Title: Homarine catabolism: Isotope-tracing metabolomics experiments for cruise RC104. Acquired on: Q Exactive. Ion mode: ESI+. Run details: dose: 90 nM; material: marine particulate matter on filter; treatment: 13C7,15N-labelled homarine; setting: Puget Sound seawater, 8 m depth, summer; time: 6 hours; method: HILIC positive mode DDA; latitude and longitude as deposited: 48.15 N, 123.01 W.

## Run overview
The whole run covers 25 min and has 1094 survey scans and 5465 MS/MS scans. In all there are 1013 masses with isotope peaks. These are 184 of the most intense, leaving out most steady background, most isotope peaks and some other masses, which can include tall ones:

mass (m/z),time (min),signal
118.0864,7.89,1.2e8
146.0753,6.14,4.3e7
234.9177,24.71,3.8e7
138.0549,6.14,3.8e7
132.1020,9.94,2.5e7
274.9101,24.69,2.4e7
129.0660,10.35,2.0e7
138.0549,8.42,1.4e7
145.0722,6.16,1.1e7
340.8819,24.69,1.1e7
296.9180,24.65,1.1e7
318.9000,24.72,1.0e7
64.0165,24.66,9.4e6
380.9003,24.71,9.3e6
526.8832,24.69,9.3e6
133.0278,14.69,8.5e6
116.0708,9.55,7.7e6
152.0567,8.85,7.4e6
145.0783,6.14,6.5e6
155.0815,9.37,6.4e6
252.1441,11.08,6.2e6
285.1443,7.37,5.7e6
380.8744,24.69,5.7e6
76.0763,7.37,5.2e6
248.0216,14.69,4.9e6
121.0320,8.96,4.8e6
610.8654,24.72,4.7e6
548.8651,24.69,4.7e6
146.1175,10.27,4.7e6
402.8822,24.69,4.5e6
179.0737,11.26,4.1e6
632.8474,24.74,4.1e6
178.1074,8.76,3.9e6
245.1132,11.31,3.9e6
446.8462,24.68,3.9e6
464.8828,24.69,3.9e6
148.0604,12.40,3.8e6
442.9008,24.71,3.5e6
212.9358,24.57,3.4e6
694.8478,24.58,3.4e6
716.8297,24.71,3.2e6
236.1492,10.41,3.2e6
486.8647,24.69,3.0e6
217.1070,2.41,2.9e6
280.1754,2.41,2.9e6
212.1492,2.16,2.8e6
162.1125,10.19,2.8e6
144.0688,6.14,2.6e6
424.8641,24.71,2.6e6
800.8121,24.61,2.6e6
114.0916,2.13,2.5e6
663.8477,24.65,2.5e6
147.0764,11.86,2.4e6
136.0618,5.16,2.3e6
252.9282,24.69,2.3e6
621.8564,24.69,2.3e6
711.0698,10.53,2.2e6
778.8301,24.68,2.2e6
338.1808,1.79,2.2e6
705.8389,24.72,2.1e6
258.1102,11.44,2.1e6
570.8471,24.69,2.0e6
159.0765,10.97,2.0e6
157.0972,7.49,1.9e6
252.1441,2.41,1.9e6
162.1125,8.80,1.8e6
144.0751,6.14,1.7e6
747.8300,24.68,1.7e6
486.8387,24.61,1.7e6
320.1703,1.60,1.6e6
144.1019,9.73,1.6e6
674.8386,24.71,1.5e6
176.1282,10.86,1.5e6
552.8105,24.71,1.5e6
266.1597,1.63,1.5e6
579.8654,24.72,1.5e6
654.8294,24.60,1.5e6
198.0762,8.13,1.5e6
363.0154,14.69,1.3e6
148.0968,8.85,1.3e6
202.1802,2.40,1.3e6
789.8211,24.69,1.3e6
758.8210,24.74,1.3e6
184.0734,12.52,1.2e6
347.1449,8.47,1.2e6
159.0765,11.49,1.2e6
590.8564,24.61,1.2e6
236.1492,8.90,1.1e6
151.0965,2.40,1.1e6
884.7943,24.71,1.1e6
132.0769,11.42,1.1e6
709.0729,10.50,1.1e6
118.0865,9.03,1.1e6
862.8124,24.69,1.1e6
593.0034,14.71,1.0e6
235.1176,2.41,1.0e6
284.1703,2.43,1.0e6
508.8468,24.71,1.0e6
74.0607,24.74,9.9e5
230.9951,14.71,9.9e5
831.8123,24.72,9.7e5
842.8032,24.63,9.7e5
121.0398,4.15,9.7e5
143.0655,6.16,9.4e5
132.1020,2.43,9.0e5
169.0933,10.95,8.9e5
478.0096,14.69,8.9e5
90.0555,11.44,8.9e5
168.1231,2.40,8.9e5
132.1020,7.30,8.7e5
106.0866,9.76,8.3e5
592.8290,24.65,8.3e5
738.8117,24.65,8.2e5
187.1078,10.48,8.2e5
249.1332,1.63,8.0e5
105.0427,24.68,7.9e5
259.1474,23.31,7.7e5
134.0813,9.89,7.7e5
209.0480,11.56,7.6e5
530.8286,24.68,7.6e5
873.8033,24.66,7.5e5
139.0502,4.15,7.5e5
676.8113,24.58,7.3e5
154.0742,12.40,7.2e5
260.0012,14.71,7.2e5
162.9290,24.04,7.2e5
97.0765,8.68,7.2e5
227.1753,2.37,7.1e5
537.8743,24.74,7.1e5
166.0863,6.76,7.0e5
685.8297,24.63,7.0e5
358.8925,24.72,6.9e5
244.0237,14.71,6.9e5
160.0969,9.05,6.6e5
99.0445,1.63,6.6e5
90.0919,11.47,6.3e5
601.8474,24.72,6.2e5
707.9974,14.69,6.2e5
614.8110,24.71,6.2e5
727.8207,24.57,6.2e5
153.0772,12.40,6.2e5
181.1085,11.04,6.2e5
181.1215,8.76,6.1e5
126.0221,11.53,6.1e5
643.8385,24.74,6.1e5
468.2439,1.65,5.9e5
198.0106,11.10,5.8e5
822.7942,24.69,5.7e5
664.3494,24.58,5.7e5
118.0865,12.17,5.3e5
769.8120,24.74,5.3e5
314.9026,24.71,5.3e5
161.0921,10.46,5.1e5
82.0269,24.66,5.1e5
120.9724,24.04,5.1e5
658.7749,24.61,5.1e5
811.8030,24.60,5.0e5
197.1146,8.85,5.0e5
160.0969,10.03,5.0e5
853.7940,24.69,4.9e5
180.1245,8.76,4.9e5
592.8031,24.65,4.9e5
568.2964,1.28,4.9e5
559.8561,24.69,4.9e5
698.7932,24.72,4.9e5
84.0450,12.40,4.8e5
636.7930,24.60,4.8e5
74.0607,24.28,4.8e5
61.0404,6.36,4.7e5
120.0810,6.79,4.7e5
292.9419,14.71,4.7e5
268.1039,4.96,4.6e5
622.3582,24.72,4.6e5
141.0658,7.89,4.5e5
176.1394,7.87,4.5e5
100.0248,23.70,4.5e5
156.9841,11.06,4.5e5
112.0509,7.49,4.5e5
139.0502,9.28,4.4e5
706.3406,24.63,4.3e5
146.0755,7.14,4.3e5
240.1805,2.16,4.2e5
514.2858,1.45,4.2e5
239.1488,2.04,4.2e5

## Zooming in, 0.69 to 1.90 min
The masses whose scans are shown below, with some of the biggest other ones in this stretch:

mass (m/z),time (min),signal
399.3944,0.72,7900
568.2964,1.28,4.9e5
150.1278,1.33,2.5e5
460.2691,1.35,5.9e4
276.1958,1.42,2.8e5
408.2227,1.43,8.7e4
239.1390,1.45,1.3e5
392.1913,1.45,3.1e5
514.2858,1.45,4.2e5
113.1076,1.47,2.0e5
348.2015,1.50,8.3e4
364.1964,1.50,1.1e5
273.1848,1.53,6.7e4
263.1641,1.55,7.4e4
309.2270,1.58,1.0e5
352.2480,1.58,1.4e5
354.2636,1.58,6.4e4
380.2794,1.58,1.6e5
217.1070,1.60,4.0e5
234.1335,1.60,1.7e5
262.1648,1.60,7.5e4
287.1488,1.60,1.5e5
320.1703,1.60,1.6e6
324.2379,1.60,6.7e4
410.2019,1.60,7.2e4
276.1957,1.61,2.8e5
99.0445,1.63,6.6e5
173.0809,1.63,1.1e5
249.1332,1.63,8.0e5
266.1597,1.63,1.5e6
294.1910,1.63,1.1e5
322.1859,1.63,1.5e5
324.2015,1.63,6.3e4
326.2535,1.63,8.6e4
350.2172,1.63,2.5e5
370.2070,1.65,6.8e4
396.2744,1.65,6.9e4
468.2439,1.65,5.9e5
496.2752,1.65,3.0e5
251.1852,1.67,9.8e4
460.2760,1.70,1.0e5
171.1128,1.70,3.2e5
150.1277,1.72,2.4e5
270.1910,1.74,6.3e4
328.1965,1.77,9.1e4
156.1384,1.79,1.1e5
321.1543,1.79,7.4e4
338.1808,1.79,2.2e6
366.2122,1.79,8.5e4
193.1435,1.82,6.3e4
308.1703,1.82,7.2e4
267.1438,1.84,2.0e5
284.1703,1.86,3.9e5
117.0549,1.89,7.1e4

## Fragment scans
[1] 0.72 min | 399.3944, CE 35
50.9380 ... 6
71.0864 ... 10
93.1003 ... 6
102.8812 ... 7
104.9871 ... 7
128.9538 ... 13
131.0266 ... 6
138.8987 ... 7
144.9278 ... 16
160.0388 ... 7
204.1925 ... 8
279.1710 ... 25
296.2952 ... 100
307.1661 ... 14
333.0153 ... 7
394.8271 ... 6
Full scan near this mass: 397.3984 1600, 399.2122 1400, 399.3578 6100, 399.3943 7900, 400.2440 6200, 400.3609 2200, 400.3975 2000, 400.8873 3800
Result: Candidate ion formulas, none certain: C24H51N2O2+ 0.14.

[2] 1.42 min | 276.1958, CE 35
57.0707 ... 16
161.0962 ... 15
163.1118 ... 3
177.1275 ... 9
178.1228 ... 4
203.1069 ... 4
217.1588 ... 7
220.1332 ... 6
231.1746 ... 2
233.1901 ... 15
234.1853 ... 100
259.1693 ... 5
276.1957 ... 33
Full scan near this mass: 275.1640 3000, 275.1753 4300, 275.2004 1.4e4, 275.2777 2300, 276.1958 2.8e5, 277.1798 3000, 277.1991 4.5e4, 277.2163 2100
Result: The ion is C17H26NO2+. Estimated probability 0.93.
Peaks: m/z 57.0707 C4H9+; m/z 161.0962 C11H13O+; m/z 177.1275 C12H17O+ (C5H9NO lost); m/z 217.1588 C15H21O+ (C2H5NO lost); m/z 220.1332 C13H18NO2+ (C4H8 lost); m/z 233.1901 C16H25O+ (HNCO lost); m/z 234.1853 C15H24NO+ (C2H2O lost); m/z 259.1693 C17H23O2+ (NH3 lost); m/z 276.1957 C17H26NO2+ (precursor)
Candidates for C17H25NO2 [M+H]+, with the chance of each: CC(C)(C)c1cc(C2CC(=O)N2)cc(C(C)(C)C)c1O (in silico), p=0.10; 3-(3,5-ditert-butyl-2-hydroxyphenyl)prop-2-enamide, CC(C)(C)c1cc(C=CC(N)=O)c(O)c(C(C)(C)C)c1, p=0.03; something else, p=0.87

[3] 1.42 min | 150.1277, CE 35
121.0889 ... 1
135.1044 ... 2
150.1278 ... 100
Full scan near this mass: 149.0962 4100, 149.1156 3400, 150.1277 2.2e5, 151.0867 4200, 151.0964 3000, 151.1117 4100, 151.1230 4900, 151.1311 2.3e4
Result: The ion is C10H16N+. Estimated probability 1.00.
Peaks: m/z 121.0889 C8H11N+•; m/z 135.1044 C9H13N+•; m/z 150.1278 C10H16N+ (precursor)

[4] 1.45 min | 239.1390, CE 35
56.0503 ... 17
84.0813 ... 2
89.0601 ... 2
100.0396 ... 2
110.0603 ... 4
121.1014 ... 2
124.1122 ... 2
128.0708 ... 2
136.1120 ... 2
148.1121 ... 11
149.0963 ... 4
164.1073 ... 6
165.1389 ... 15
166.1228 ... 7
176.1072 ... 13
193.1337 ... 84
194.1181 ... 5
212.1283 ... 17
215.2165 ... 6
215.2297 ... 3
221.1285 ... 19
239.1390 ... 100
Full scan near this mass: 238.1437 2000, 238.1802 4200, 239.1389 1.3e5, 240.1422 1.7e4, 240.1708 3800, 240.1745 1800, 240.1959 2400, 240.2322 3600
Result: The ion is C12H19N2O3+. Estimated probability 0.98. Class: Carboxylic acids and derivatives.
Peaks: m/z 56.0503 C3H6N+; m/z 110.0603 C6H8NO+; m/z 148.1121 C10H14N+ (C2H5NO3 lost); m/z 149.0963 C10H13O+ (C2H6N2O2 lost); m/z 164.1073 C10H14NO+ (C2H5NO2 lost); m/z 165.1389 C10H17N2+ (C2H2O3 lost); m/z 166.1228 C10H16NO+ (C2H3NO2 lost); m/z 176.1072 C11H14NO+ (CH5NO2 lost); m/z 193.1337 C11H17N2O+ (CH2O2 lost); m/z 194.1181 C11H16NO2+ (CH3NO lost); m/z 212.1283 C11H18NO3+ (HCN lost); m/z 221.1285 C12H17N2O2+ (H2O lost); m/z 239.1390 C12H19N2O3+ (precursor)

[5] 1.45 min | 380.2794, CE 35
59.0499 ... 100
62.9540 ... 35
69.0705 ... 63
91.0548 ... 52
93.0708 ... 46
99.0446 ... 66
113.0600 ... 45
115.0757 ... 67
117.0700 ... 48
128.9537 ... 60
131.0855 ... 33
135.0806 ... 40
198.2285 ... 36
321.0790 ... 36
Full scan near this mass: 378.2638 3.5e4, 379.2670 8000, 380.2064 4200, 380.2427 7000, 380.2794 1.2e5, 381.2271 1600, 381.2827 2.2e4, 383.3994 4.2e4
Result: The ion is C22H38NO4+. Estimated probability 0.93.
Peaks: m/z 59.0499 C3H7O+; m/z 69.0705 C5H9+; m/z 91.0548 C7H7+; m/z 93.0708 C7H9+; m/z 99.0446 C5H7O2+; m/z 113.0600 C6H9O2+; m/z 115.0757 C6H11O2+; m/z 117.0700 C9H9+; m/z 131.0855 C10H11+; m/z 135.0806 C9H11O+

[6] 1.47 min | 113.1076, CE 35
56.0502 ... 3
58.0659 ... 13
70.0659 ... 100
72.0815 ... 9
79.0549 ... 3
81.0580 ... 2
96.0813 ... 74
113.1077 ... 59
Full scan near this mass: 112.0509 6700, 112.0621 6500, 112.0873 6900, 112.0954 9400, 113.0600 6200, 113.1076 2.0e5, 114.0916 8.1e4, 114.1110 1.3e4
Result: C6H13N2+; most likely C6H12N2 as [M+H]+. No structure assigned. Estimated probability 0.96.
Peaks: m/z 58.0659 C3H8N+ (C3H5N lost); m/z 70.0659 C4H8N+ (C2H5N lost); m/z 72.0815 C4H10N+ (C2H3N lost); m/z 96.0813 C6H10N+ (NH3 lost); m/z 113.1077 C6H13N2+ (precursor)

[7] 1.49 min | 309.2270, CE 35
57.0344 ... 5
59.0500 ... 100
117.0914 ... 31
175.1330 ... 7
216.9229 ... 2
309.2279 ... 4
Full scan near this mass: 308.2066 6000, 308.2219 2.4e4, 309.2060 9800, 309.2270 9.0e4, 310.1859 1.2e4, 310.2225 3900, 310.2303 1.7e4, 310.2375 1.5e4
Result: The ion is C15H33O6+. Estimated probability 1.00. Class: Organooxygen compounds.
Peaks: m/z 57.0344 C3H5O+; m/z 59.0500 C3H7O+; m/z 117.0914 C6H13O2+; m/z 175.1330 C9H19O3+; m/z 309.2279 C15H33O6+ (precursor)

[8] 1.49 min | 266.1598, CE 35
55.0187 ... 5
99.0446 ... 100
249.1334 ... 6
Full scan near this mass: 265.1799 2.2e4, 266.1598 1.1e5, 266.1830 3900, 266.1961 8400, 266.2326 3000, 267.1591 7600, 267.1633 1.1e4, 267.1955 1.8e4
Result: The ion is C11H24NO6+. Estimated probability 0.99.
Peaks: m/z 55.0187 C3H3O+; m/z 99.0446 C5H7O2+; m/z 249.1334 C11H21O6+ (NH3 lost)

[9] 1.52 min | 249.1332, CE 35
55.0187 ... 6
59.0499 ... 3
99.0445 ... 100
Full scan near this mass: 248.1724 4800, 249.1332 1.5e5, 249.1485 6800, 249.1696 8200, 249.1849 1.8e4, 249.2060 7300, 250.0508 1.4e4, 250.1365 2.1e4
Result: C11H21O6+; most likely C11H20O6 as [M+H]+. No structure assigned. Estimated probability 0.99.
Peaks: m/z 55.0187 C3H3O+; m/z 99.0445 C5H7O2+
Candidates for C11H20O6 [M+H]+, with the chance of each: 2-[2-[2-(2-hydroxyethoxy)ethoxy]ethoxy]ethyl prop-2-enoate, C=CC(=O)OCCOCCOCCOCCO, p=0.49; C=CC(=O)OCCOC(C)C(CO)(CO)CO, p=0.07; something else, p=0.44

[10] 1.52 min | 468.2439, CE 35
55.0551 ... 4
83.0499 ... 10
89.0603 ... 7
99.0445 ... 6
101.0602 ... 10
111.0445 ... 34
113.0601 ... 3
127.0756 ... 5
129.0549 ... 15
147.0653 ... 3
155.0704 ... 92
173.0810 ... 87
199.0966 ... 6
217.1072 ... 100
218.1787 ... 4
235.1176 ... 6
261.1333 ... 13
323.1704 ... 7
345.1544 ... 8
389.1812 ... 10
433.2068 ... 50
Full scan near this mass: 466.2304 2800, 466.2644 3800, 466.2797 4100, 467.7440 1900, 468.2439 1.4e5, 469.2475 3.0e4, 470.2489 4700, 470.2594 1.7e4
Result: C20H38NO11+; most likely C20H34O11 as [M+NH4]+. No structure assigned. Estimated probability 0.96. Class: Carboxylic acids and derivatives.
Peaks: m/z 55.0551 C4H7+; m/z 83.0499 C5H7O+; m/z 89.0603 C4H9O2+; m/z 99.0445 C5H7O2+; m/z 101.0602 C5H9O2+; m/z 111.0445 C6H7O2+; m/z 127.0756 C7H11O2+; m/z 129.0549 C6H9O3+; m/z 155.0704 C8H11O3+; m/z 173.0810 C8H13O4+; m/z 199.0966 C10H15O4+; m/z 217.1072 C10H17O5+; m/z 235.1176 C10H19O6+; m/z 261.1333 C12H21O6+; m/z 323.1704 C14H27O8+; m/z 389.1812 C18H29O9+
Candidates for C20H34O11 [M+NH4]+, with the chance of each: O=C(O)CCCCC(=O)OCCOCCOCCOCCOC(=O)CCCCC(=O)O, p=0.07; O=C(CCCCC(=O)OCCOCCOC(=O)CCCCC(=O)OCCO)OCCO (in silico), p=0.05; something else, p=0.88

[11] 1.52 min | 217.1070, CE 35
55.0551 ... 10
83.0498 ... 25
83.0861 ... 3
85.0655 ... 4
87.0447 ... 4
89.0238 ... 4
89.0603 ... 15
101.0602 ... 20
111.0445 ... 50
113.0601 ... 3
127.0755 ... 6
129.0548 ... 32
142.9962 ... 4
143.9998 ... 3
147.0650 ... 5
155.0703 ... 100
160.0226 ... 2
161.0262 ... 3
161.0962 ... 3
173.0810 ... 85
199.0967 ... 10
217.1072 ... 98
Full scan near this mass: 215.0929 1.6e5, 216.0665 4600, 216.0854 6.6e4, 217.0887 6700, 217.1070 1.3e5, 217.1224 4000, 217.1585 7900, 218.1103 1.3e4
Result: Elutes with scan 10, which has this ion among its fragments, so it may be a piece formed before the scan. Without that clue: The ion is C10H17O5+. Estimated probability 0.99.
Peaks: m/z 55.0551 C4H7+; m/z 83.0498 C5H7O+; m/z 89.0603 C4H9O2+; m/z 101.0602 C5H9O2+; m/z 111.0445 C6H7O2+; m/z 127.0755 C7H11O2+ (C3H6O3 lost); m/z 129.0548 C6H9O3+ (C4H8O2 lost); m/z 147.0650 C6H11O4+ (C4H6O lost); m/z 155.0703 C8H11O3+ (C2H6O2 lost); m/z 173.0810 C8H13O4+ (C2H4O lost); m/z 199.0967 C10H15O4+ (H2O lost); m/z 217.1072 C10H17O5+ (precursor)

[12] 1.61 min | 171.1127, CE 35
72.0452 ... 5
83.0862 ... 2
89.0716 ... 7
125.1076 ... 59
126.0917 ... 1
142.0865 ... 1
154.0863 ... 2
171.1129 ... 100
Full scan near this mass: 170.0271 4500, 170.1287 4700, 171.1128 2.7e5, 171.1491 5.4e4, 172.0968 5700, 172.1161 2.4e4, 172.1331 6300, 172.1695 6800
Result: The ion is C8H15N2O2+. Estimated probability 0.99.
Peaks: m/z 72.0452 C3H6NO+ (C5H9NO lost); m/z 89.0716 C3H9N2O+ (C5H6O lost); m/z 125.1076 C7H13N2+ (CH2O2 lost); m/z 171.1129 C8H15N2O2+ (precursor)

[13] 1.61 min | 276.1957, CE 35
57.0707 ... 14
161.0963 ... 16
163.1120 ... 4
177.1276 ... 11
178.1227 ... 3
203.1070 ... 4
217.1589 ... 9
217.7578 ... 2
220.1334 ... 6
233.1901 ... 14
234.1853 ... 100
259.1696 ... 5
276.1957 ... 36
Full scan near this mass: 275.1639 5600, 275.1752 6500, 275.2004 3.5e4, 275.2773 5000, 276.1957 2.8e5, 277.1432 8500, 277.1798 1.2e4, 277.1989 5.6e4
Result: The ion is C17H26NO2+. Estimated probability 0.93.
Peaks: m/z 57.0707 C4H9+; m/z 161.0963 C11H13O+; m/z 177.1276 C12H17O+ (C5H9NO lost); m/z 203.1070 C13H15O2+ (C4H11N lost); m/z 217.1589 C15H21O+ (C2H5NO lost); m/z 220.1334 C13H18NO2+ (C4H8 lost); m/z 233.1901 C16H25O+ (HNCO lost); m/z 234.1853 C15H24NO+ (C2H2O lost); m/z 259.1696 C17H23O2+ (NH3 lost); m/z 276.1957 C17H26NO2+ (precursor)
Candidates for C17H25NO2 [M+H]+, with the chance of each: CC(C)(C)c1cc(C2CC(=O)N2)cc(C(C)(C)C)c1O (in silico), p=0.10; 3-(3,5-ditert-butyl-2-hydroxyphenyl)prop-2-enamide, CC(C)(C)c1cc(C=CC(N)=O)c(O)c(C(C)(C)C)c1, p=0.03; something else, p=0.87

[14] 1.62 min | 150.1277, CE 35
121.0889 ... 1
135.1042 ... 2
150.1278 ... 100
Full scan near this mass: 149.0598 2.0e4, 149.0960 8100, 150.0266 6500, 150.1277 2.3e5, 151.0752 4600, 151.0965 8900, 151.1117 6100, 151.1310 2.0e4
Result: The ion is C10H16N+. Estimated probability 1.00.
Peaks: m/z 121.0889 C8H11N+•; m/z 135.1042 C9H13N+•; m/z 150.1278 C10H16N+ (precursor)

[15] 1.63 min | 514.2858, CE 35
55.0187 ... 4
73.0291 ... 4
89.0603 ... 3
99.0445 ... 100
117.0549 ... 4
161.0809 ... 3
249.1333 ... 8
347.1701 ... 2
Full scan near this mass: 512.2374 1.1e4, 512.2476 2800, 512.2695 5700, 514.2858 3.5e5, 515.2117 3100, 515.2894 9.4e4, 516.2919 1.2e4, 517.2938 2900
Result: C22H44NO12+; most likely C22H40O12 as [M+NH4]+. No structure assigned. Estimated probability 0.95. Class: Carboxylic acids and derivatives.
Peaks: m/z 55.0187 C3H3O+; m/z 73.0291 C3H5O2+; m/z 99.0445 C5H7O2+; m/z 249.1333 C11H21O6+
Candidates for C22H40O12 [M+NH4]+, with the chance of each: C=CC(=O)OCCOCCOCCOCCOCCOCCOCCOCCOCCC(=O)O, p=0.06; O=C1CCOCCOCCOCCOCCOC(=O)CCOCCOCCOCCOCCO1 (in silico), p=0.05; something else, p=0.89

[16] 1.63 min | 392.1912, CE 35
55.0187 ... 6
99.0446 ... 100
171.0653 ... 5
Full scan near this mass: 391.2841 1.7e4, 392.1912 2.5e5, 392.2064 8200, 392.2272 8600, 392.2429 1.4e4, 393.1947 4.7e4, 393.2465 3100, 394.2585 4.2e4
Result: C17H30NO9+; most likely C17H26O9 as [M+NH4]+. No structure assigned. Estimated probability 0.95. Class: Carboxylic acids and derivatives.
Peaks: m/z 55.0187 C3H3O+; m/z 99.0446 C5H7O2+; m/z 171.0653 C8H11O4+
Candidates for C17H26O9 [M+NH4]+, with the chance of each: C=CC(=O)OCCOCCOCCOCCOC(=O)CCOC(=O)C=C (in silico), p=0.17; something else, p=0.83

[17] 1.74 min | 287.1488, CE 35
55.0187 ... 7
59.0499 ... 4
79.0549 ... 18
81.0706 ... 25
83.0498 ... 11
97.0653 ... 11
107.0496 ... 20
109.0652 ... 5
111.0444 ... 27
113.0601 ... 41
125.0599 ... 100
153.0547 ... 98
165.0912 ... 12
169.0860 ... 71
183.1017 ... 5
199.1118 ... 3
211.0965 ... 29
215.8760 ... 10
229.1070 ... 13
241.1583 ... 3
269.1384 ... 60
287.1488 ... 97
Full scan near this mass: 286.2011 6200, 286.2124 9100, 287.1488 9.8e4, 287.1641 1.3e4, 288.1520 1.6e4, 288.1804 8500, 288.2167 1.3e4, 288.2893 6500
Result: The ion is C14H23O6+. Estimated probability 0.98.
Peaks: m/z 55.0187 C3H3O+; m/z 59.0499 C3H7O+; m/z 79.0549 C6H7+; m/z 81.0706 C6H9+; m/z 83.0498 C5H7O+; m/z 97.0653 C6H9O+; m/z 107.0496 C7H7O+; m/z 109.0652 C7H9O+; m/z 111.0444 C6H7O2+; m/z 113.0601 C6H9O2+; m/z 125.0599 C7H9O2+; m/z 153.0547 C8H9O3+; m/z 165.0912 C10H13O2+; m/z 169.0860 C9H13O3+; m/z 183.1017 C10H15O3+; m/z 211.0965 C11H15O4+ (C3H8O2 lost); m/z 229.1070 C11H17O5+ (C3H6O lost); m/z 269.1384 C14H21O5+ (H2O lost); m/z 287.1488 C14H23O6+ (precursor)

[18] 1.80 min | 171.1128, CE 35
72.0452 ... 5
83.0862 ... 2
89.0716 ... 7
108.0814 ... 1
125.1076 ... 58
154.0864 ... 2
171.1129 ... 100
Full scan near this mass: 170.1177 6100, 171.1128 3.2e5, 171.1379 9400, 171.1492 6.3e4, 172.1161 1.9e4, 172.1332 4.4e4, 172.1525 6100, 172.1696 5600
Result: C8H15N2O2+; most likely C8H14N2O2 as [M+H]+. No structure assigned. Estimated probability 0.85. Class: Carboxylic acids and derivatives.
Peaks: m/z 72.0452 C3H6NO+ (C5H9NO lost); m/z 89.0716 C3H9N2O+ (C5H6O lost); m/z 125.1076 C7H13N2+ (CH2O2 lost); m/z 171.1129 C8H15N2O2+ (precursor)

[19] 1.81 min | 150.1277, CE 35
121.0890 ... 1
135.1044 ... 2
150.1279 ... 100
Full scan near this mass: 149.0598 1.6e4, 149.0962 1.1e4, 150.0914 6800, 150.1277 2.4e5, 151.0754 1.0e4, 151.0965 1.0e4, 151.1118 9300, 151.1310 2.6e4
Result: The ion is C10H16N+. Estimated probability 1.00.
Peaks: m/z 121.0890 C8H11N+•; m/z 135.1044 C9H13N+•; m/z 150.1279 C10H16N+ (precursor)

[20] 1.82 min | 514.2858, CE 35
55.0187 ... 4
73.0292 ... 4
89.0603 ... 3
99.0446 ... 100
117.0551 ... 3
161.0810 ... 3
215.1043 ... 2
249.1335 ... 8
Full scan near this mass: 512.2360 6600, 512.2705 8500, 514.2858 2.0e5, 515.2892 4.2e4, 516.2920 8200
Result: C22H44NO12+; most likely C22H40O12 as [M+NH4]+. No structure assigned. Estimated probability 0.95. Class: Carboxylic acids and derivatives.
Peaks: m/z 55.0187 C3H3O+; m/z 99.0446 C5H7O2+; m/z 249.1335 C11H21O6+
Candidates for C22H40O12 [M+NH4]+, with the chance of each: C=CC(=O)OCCOCCOCCOCCOCCOCCOCCOCCOCCC(=O)O, p=0.06; O=C1CCOCCOCCOCCOCCOC(=O)CCOCCOCCOCCOCCO1 (in silico), p=0.05; something else, p=0.89

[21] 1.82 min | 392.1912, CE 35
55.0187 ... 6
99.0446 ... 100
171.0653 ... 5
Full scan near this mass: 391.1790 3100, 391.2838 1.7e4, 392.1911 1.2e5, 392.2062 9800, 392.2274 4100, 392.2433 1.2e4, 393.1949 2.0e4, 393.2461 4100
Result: C17H30NO9+; most likely C17H26O9 as [M+NH4]+. No structure assigned. Estimated probability 0.95. Class: Carboxylic acids and derivatives.
Peaks: m/z 55.0187 C3H3O+; m/z 99.0446 C5H7O2+; m/z 171.0653 C8H11O4+
Candidates for C17H26O9 [M+NH4]+, with the chance of each: C=CC(=O)OCCOCCOCCOCCOC(=O)CCOC(=O)C=C (in silico), p=0.17; something else, p=0.83

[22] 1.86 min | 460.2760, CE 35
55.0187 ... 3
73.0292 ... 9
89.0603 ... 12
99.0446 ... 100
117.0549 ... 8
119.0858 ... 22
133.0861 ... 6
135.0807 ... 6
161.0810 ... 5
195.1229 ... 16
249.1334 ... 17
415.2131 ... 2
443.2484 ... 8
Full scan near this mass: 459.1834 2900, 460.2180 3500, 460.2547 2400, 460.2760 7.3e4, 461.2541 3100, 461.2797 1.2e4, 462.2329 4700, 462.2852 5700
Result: C19H42NO11+; most likely C19H38O11 as [M+NH4]+. No structure assigned. Estimated probability 0.97.
Peaks: m/z 73.0292 C3H5O2+; m/z 89.0603 C4H9O2+; m/z 99.0446 C5H7O2+; m/z 117.0549 C5H9O3+; m/z 119.0858 C9H11+; m/z 133.0861 C6H13O3+; m/z 135.0807 C9H11O+; m/z 161.0810 C7H13O4+; m/z 195.1229 C8H19O5+; m/z 249.1334 C11H21O6+
Candidates for C19H38O11 [M+NH4]+, with the chance of each: O=C(O)CCOCCOCCOCCOCCOCCOCCOCCOCCO, p=0.20; O=C(CCOCCOCCOCCOCCO)OCCOCCOCCOCCO (in silico), p=0.15; something else, p=0.65

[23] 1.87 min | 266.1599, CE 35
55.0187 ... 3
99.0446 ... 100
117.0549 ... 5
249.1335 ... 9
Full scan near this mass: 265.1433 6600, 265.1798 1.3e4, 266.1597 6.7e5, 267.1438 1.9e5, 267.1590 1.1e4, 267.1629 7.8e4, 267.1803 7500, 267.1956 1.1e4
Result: This mass peaks at the same time as that of scan 9, and the two masses fit one molecule, C11H20O6, as [M+H]+ there and [M+NH4]+ here. So this ion is probably C11H24NO6+.
Peaks: m/z 99.0446 C5H7O2+; m/z 117.0549 C5H9O3+; m/z 249.1335 C11H21O6+ (NH3 lost)

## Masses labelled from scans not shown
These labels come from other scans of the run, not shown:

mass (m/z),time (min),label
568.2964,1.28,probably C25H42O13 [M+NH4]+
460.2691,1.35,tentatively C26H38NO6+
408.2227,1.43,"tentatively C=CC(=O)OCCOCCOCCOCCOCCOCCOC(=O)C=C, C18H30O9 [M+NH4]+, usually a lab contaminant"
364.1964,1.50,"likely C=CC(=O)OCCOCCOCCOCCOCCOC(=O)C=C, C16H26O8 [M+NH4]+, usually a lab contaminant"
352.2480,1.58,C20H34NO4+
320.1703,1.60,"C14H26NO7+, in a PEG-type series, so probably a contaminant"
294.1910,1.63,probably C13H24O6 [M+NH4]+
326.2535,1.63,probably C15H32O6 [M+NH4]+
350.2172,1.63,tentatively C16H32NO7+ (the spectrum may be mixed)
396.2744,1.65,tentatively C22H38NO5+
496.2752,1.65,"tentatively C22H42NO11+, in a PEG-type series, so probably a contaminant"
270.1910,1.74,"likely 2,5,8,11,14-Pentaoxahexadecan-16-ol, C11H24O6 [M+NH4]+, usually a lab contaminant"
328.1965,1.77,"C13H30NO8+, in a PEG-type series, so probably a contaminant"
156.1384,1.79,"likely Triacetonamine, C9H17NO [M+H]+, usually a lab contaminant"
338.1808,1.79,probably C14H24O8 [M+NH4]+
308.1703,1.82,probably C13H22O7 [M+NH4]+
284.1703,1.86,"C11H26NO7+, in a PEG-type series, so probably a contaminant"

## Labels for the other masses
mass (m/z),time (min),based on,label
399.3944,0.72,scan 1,unlabelled
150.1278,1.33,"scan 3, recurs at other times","C10H16N+ (perhaps background, or a peak's tail)"
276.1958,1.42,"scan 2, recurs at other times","C17H26NO2+ (perhaps background, or a peak's tail)"
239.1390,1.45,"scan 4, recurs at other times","C12H19N2O3+ (perhaps background, or a peak's tail)"
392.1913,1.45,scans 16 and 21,probably C17H26O9 [M+NH4]+
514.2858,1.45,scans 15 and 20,probably C22H40O12 [M+NH4]+
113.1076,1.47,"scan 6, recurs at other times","probably C6H12N2 [M+H]+ (perhaps background, or a peak's tail)"
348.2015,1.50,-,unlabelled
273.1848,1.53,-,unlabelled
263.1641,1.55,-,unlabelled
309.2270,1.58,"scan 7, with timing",probably [M+H]+ of the molecule that gives 326.2535 (C15H32O6)
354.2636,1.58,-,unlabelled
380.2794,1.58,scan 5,C22H38NO4+
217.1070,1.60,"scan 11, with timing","C10H17O5+, probably an in-source fragment of the molecule that gives 468.2439 (C20H34O11)"
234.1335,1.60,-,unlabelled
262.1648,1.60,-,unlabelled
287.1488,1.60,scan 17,C14H23O6+
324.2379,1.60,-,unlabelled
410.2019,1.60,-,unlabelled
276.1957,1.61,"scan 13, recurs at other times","C17H26NO2+ (perhaps background, or a peak's tail)"
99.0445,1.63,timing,probably an in-source fragment of the molecule that gives 249.1332 (C11H20O6)
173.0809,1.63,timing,probably an in-source fragment of the molecule that gives 468.2439 (C20H34O11)
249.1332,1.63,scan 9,probably C11H20O6 [M+H]+
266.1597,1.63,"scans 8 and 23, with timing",probably [M+NH4]+ of the molecule that gives 249.1332 (C11H20O6)
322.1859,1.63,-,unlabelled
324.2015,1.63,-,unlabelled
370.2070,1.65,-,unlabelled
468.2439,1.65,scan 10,probably C20H34O11 [M+NH4]+
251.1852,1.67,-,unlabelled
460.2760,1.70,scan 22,"probably C19H38O11 [M+NH4]+, in a PEG-type series, so probably a contaminant"
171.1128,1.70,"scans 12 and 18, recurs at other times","probably C8H14N2O2 [M+H]+ (perhaps background, or a peak's tail)"
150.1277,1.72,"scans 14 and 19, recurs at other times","C10H16N+ (perhaps background, or a peak's tail)"
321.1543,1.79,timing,probably [M+H]+ of the molecule that gives 338.1808 (C14H24O8)
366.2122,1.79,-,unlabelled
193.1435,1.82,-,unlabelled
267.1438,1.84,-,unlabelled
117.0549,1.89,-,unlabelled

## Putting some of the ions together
- At 1.63 min, 3 masses probably come from one molecule, C11H20O6: 249.1332 [M+H]+, 266.1597 [M+NH4]+ and 99.0445 fragment.
- At 1.63 min, 2 masses probably come from one molecule, C15H32O6: 326.2535 [M+NH4]+ and 309.2270 [M+H]+.
- At 1.65 min, 3 masses probably come from one molecule, C20H34O11: 468.2439 [M+NH4]+, 173.0809 fragment and 217.1070 fragment.
- At 1.79 min, 2 masses probably come from one molecule, C14H24O8: 338.1808 [M+NH4]+ and 321.1543 [M+H]+.